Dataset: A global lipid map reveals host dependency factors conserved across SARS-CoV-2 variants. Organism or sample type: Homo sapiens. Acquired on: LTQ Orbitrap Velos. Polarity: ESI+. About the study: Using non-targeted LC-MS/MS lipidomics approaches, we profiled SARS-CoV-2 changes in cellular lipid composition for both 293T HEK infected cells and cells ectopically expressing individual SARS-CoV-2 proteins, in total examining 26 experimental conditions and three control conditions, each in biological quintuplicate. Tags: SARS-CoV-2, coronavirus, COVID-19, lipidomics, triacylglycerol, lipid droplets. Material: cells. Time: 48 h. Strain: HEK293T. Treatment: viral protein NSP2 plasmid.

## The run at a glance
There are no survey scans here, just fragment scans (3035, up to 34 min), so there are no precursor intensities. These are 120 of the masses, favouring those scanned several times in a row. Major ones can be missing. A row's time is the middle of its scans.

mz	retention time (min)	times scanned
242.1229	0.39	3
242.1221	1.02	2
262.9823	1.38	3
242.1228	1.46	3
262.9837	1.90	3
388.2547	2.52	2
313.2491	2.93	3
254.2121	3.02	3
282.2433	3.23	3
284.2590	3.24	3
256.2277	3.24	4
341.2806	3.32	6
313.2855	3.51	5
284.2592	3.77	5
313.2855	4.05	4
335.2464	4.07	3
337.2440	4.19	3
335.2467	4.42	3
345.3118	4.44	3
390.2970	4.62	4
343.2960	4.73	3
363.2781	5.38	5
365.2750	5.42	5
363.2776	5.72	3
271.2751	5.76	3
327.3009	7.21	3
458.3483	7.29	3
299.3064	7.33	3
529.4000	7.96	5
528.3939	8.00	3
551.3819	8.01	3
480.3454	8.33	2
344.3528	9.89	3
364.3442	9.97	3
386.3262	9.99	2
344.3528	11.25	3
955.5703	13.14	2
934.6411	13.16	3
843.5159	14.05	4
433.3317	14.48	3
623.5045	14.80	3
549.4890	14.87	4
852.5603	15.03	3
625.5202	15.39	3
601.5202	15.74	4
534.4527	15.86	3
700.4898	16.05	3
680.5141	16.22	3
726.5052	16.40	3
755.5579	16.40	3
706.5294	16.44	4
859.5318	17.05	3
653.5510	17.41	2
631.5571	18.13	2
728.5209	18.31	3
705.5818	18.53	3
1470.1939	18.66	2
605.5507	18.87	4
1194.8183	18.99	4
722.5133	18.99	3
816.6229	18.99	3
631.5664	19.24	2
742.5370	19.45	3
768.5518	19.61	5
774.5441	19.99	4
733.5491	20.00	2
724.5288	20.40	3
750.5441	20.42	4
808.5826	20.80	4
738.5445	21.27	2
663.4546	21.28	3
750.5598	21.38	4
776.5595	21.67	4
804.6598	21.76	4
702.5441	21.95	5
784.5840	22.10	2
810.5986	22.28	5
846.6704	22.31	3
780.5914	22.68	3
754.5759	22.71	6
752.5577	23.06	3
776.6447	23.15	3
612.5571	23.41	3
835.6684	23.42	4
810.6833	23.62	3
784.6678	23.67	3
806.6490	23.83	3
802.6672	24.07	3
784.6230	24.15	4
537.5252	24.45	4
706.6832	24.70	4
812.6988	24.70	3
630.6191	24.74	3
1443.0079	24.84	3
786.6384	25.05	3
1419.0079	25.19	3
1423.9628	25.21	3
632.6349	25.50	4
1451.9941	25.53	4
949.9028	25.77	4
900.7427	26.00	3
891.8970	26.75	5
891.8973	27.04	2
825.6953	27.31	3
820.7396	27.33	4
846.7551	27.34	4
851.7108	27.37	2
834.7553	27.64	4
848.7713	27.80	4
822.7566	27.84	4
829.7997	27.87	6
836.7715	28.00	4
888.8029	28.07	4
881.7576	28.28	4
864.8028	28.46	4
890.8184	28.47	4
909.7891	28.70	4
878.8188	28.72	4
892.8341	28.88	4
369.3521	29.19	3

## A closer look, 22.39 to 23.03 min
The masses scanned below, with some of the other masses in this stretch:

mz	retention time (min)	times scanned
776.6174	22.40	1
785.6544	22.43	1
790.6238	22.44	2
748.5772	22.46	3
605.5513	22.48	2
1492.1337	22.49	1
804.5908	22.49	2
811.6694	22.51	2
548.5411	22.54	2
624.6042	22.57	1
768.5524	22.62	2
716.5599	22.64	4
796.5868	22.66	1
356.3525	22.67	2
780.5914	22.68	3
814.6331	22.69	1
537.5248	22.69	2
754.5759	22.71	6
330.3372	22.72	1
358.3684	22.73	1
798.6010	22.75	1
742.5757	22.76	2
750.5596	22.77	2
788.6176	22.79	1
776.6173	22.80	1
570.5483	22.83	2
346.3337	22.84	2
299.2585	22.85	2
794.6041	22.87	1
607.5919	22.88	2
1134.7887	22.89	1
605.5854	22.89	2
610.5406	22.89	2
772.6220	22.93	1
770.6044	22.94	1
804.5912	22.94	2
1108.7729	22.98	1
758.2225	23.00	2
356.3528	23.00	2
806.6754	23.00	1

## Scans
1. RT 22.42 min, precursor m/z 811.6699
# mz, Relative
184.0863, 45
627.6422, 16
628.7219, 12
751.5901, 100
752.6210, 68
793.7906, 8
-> Tentatively the lipid SM 42:3;O2 (C47H91N2O6P, [M+H]+). A better scan would help confirm this. Confidence 0.69.
Peak formulas, by exact mass:
- 627.6422 C39H83N2O3+ (loss of C8H9O3P)
- 751.5901 C44H82NO6P+•
- 752.6210 C44H85N2O5P+•

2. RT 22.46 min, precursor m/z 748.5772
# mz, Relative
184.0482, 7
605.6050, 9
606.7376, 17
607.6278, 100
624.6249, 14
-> Tentatively the lipid PE 36:1 (C41H80NO8P, [M+H]+). The selected precursor is its M+2 isotope peak. Confidence 0.66.

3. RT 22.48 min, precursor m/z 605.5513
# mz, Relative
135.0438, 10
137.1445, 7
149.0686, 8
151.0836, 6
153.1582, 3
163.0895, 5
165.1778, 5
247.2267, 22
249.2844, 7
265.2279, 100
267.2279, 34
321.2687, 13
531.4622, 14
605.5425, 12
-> The ion is C39H73O4+. A better scan would help confirm this. Much of the strong signal is not assigned to this ion.

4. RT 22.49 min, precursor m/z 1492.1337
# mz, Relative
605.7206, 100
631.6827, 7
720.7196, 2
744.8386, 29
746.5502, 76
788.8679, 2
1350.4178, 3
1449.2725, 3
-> Tentative composition C82H161N2O16P2+. This ion alone may not settle the call. Much of the strong signal is not assigned to this ion.

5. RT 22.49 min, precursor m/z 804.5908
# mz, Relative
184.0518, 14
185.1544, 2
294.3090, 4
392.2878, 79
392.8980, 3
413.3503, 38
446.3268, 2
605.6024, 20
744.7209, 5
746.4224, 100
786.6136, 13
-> Tentative composition C47H83NO7P+. Much of the strong signal is not assigned to this ion.

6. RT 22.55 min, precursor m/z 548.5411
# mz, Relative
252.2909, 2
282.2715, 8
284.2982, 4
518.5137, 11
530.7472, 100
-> The ion is C36H70NO2+. A better scan would help confirm this. Much of the strong signal is not assigned to this ion.

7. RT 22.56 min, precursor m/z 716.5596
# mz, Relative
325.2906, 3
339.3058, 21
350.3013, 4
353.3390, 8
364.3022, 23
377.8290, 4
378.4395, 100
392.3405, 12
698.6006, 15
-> The ion is C40H79NO7P+. A better scan would help confirm this. Much of the strong signal is not assigned to this ion.

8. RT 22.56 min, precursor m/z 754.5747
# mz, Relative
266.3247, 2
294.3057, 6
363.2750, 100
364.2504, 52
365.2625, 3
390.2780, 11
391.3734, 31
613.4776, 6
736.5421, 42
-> The ion is C43H81NO7P+. A better scan would help confirm this.

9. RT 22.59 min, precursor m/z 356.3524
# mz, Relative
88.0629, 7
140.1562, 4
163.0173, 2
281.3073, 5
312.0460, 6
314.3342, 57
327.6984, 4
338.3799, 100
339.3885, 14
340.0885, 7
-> Tentative composition C22H46NO2+. Much of the strong signal is not assigned to this ion.

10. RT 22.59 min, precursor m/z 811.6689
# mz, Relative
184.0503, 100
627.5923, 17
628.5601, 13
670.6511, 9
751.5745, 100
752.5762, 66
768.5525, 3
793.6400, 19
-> Tentative composition C47H92N2O6P+. A better scan would help confirm this.

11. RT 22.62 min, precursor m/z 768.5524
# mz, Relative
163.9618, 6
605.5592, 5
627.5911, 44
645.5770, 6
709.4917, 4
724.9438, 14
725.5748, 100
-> The ion is C41H80NNaO8P+. A better scan would help confirm this.

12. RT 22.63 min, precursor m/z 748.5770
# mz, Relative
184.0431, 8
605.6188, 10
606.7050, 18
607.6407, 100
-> Tentative composition C41H81NO8P+. The selected precursor is its M+2 isotope peak.

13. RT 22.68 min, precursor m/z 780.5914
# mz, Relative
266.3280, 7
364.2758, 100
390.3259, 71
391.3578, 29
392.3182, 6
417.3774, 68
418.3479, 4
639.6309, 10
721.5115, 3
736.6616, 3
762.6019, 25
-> Ion C45H83NO7P+, likely [M+H]+ of C45H82NO7P; structure open. A better scan would help confirm this. Confidence 0.90.
Peak formulas, by exact mass:
- 391.3578 C26H47O2+
- 418.3479 C30H44N+

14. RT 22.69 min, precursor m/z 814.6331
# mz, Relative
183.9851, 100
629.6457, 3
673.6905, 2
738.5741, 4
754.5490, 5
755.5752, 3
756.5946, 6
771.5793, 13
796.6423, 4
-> Tentative composition C46H89NO8P+. Much of the strong signal is not assigned to this ion.

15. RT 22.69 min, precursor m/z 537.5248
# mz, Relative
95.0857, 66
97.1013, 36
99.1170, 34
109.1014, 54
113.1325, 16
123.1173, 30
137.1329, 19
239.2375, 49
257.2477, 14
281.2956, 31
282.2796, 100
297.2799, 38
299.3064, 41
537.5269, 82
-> Low-mass fragments fit 137.1329 C10H17+, 123.1173 C9H15+, 113.1325 C8H17+, 109.1014 C8H13+, 99.1170 C7H15+, 97.1013 C7H13+, 95.0857 C7H11+. No confident formula. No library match.

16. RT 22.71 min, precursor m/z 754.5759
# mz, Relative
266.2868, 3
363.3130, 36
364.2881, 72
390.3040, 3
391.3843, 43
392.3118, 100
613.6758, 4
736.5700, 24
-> Tentative composition C43H81NO7P+. A better scan would help confirm this.

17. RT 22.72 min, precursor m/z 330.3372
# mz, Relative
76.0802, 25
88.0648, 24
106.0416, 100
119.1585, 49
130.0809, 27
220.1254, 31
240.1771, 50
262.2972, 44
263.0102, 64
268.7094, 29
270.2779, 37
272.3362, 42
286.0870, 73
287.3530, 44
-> The ion is C20H44NO2+. Much of the strong signal is not assigned to this ion.

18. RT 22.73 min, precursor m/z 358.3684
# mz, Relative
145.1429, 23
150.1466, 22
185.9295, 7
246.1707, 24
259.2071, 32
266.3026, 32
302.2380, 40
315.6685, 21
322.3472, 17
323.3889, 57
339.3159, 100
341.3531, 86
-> Tentative composition C22H48NO2+.

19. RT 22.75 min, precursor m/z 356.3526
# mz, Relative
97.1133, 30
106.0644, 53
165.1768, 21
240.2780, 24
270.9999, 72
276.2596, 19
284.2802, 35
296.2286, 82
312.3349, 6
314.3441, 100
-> Tentative composition C22H46NO2+. Much of the strong signal is not assigned to this ion.

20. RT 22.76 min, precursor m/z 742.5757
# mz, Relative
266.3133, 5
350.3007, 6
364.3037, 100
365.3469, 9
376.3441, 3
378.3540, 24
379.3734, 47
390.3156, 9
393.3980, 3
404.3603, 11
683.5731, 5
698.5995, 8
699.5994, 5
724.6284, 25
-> Tentative composition C42H81NO7P+. A better scan would help confirm this.

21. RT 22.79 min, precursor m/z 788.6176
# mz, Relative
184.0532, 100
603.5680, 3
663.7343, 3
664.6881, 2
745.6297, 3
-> Probably PC 36:1, C44H86NO8P, as [M+H]+. A better scan would help confirm this. Confidence 0.75.

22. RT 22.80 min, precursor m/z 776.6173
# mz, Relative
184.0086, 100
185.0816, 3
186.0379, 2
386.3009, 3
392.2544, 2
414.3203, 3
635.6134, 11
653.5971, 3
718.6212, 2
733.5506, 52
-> Tentative composition C43H87NO8P+. A better scan would help confirm this.

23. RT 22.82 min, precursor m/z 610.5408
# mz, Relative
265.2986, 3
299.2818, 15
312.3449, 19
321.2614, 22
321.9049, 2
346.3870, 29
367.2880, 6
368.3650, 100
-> Tentative composition C37H72NO5+. A better scan would help confirm this. Confidence 0.72.

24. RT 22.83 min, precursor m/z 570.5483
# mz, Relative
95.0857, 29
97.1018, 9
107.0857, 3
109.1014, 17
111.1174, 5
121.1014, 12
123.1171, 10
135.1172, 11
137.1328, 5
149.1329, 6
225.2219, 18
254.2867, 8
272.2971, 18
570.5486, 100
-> Tentative composition C35H72NO4+. A better scan would help confirm this. Confidence 0.59.
Peak formulas, by exact mass:
- 95.0857 C7H11+
- 97.1018 C7H13+
- 107.0857 C8H11+
- 109.1014 C8H13+
- 111.1174 C8H15+
- 121.1014 C9H13+
- 123.1171 C9H15+
- 135.1172 C10H15+
- 137.1328 C10H17+
- 149.1329 C11H17+
- 225.2219 C15H29O+
- 570.5486 precursor

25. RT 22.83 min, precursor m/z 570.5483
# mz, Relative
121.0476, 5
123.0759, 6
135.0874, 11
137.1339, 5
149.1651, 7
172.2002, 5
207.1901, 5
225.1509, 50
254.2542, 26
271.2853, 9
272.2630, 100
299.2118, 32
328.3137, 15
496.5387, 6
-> Tentative composition C35H72NO4+. A better scan would help confirm this. Much of the strong signal is not assigned to this ion.

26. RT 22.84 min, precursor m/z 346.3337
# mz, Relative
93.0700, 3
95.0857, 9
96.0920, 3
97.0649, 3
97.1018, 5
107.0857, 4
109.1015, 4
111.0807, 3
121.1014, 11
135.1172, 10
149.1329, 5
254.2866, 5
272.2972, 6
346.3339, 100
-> Low-mass fragments fit 135.1172 C10H15+, 121.1014 C9H13+, 111.0807 C7H11O+, 109.1015 C8H13+, 107.0857 C8H11+, 97.1018 C7H13+, 97.0649 C6H9O+, 95.0857 C7H11+, 93.0700 C7H9+. No confident formula. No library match.

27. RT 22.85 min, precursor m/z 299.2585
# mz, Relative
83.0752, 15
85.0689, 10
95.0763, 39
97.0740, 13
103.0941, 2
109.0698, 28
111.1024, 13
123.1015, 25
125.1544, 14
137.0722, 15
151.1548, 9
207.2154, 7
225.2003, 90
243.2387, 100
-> The ion is C18H35O3+. A better scan would help confirm this. Much of the strong signal is not assigned to this ion.

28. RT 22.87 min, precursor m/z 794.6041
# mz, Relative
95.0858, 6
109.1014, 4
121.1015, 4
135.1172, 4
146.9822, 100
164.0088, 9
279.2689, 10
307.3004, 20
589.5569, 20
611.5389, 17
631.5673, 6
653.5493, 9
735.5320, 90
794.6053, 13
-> Tentatively the lipid PC O-36:2 (C44H86NO7P, [M+Na]+). Confidence 0.64.
Peak formulas, by exact mass:
- 95.0858 C7H11+
- 109.1014 C8H13+
- 121.1015 C9H13+
- 135.1172 C10H15+
- 146.9822 C2H5NaO4P+
- 164.0088 C2H8NNaO4P+
- 279.2689 C19H35O+
- 307.3004 C21H39O+
- 589.5569 C39H73O3+
- 631.5673 C41H75O4+
- 735.5320 C41H77NaO7P+ (loss of C3H9N)
- 794.6053 precursor

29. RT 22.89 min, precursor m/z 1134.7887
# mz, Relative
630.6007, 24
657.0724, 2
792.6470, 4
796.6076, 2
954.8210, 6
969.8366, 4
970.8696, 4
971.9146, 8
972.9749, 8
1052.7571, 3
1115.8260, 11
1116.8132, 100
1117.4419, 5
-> Tentative composition C60H112NO18+. A better scan would help confirm this.

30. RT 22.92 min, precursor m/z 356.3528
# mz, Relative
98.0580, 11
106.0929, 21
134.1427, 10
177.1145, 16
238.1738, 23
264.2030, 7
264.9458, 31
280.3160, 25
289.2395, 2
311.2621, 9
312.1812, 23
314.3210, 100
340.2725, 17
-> Tentative composition C22H46NO2+.

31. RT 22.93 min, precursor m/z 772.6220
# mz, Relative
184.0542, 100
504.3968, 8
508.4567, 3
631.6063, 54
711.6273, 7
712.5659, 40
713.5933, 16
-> Elutes with scan 28, and together they fit one molecule, C44H86NO7P, as [M+Na]+ there and [M+H]+ here. The ion is then C44H87NO7P+.

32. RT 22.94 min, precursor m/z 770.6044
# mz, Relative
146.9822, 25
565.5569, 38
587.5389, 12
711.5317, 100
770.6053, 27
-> Ion C42H86NNaO7P+, likely [M+Na]+ of C42H86NO7P; structure open. Confidence 0.87.
Peak formulas, by exact mass:
- 146.9822 C2H5NaO4P+
- 565.5569 C37H73O3+
- 711.5317 C39H77NaO7P+ (loss of C3H9N)
- 770.6053 precursor

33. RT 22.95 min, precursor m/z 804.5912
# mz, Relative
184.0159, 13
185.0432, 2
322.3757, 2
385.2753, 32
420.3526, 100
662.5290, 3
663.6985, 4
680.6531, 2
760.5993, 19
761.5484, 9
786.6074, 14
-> The ion is C47H83NO7P+. A better scan would help confirm this. Confidence 0.97.
Peak formulas, by exact mass:
- 184.0159 C7H7NO3P+
- 385.2753 C25H37O3+
- 760.5993 C46H83NO5P+ (loss of CO2)
- 761.5484 C45H78O7P+ (loss of C2H5N)

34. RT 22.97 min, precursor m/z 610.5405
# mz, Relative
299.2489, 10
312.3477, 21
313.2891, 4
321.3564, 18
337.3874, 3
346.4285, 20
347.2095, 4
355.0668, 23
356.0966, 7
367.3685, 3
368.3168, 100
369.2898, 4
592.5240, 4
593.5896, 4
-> Tentative composition C37H72NO5+. Confidence 0.61.
Peak formulas, by exact mass:
- 368.3168 C22H42NO3+

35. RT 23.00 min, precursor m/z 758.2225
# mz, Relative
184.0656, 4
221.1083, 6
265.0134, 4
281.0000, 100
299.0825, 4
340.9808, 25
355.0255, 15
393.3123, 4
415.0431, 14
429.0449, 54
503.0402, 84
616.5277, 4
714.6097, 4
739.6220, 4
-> Reads as siloxane background ion. A better scan would help confirm this. Confidence 0.93.

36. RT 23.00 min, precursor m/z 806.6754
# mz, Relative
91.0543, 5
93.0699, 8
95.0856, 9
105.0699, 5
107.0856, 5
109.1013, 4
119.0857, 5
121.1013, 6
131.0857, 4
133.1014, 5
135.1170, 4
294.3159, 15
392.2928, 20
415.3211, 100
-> Low-mass fragments fit 121.1013 C9H13+, 119.0857 C9H11+, 107.0856 C8H11+, 95.0856 C7H11+, 93.0699 C7H9+, 91.0543 C7H7+. No confident formula. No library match.

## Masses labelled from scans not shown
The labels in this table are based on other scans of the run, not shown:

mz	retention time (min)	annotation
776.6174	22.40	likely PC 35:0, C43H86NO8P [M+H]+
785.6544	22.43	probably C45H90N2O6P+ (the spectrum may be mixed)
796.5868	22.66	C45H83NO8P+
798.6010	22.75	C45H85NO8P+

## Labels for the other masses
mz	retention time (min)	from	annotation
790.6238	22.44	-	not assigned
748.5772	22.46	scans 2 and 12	perhaps an isotope peak of C41H81NO8P+
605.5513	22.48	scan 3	probably C39H73O4+ (the spectrum may be mixed)
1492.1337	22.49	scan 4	tentatively C82H161N2O16P2+ (the spectrum may be mixed)
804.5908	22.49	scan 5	tentatively C47H83NO7P+ (the spectrum may be mixed)
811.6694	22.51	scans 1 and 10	tentatively SM 42:3;O2, C47H91N2O6P [M+H]+
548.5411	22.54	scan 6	probably C36H70NO2+ (the spectrum may be mixed)
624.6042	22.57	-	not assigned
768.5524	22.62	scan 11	probably C41H80NNaO8P+
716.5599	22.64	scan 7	probably C40H79NO7P+ (the spectrum may be mixed)
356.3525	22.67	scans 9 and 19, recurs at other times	tentatively C22H46NO2+ (the spectrum may be mixed) (perhaps background, or a peak's tail)
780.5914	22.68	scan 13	probably C45H82NO7P [M+H]+
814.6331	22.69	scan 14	tentatively C46H89NO8P+ (the spectrum may be mixed)
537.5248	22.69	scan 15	not assigned
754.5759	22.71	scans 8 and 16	probably C43H81NO7P+
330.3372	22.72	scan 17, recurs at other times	probably C20H44NO2+ (the spectrum may be mixed) (perhaps background, or a peak's tail)
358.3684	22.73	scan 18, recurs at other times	tentatively C22H48NO2+ (perhaps background, or a peak's tail)
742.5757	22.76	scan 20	tentatively C42H81NO7P+
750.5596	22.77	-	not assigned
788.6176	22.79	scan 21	likely PC 36:1, C44H86NO8P [M+H]+
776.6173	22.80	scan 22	tentatively C43H87NO8P+
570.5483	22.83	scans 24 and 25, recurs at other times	tentatively C35H72NO4+ (perhaps background, or a peak's tail)
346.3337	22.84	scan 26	not assigned
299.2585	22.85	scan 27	probably C18H35O3+ (the spectrum may be mixed)
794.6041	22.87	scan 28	tentatively PC O-36:2, C44H86NO7P [M+Na]+
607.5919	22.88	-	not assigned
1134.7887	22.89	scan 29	tentatively C60H112NO18+
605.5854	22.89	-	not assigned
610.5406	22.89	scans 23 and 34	tentatively C37H72NO5+
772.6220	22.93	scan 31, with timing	probably [M+H]+ of the molecule that gives 794.6041 (tentatively PC O-36:2)
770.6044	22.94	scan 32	probably C42H86NO7P [M+Na]+
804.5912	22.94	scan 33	probably C47H83NO7P+
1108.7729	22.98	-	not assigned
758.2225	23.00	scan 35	probably a siloxane background ion
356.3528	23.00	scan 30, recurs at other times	tentatively C22H46NO2+ (perhaps background, or a peak's tail)
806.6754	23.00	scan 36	not assigned

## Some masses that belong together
- At 22.87 min, 2 masses probably come from one molecule, tentatively PC O-36:2 (C44H86NO7P): 794.6041 [M+Na]+ and 772.6220 [M+H]+.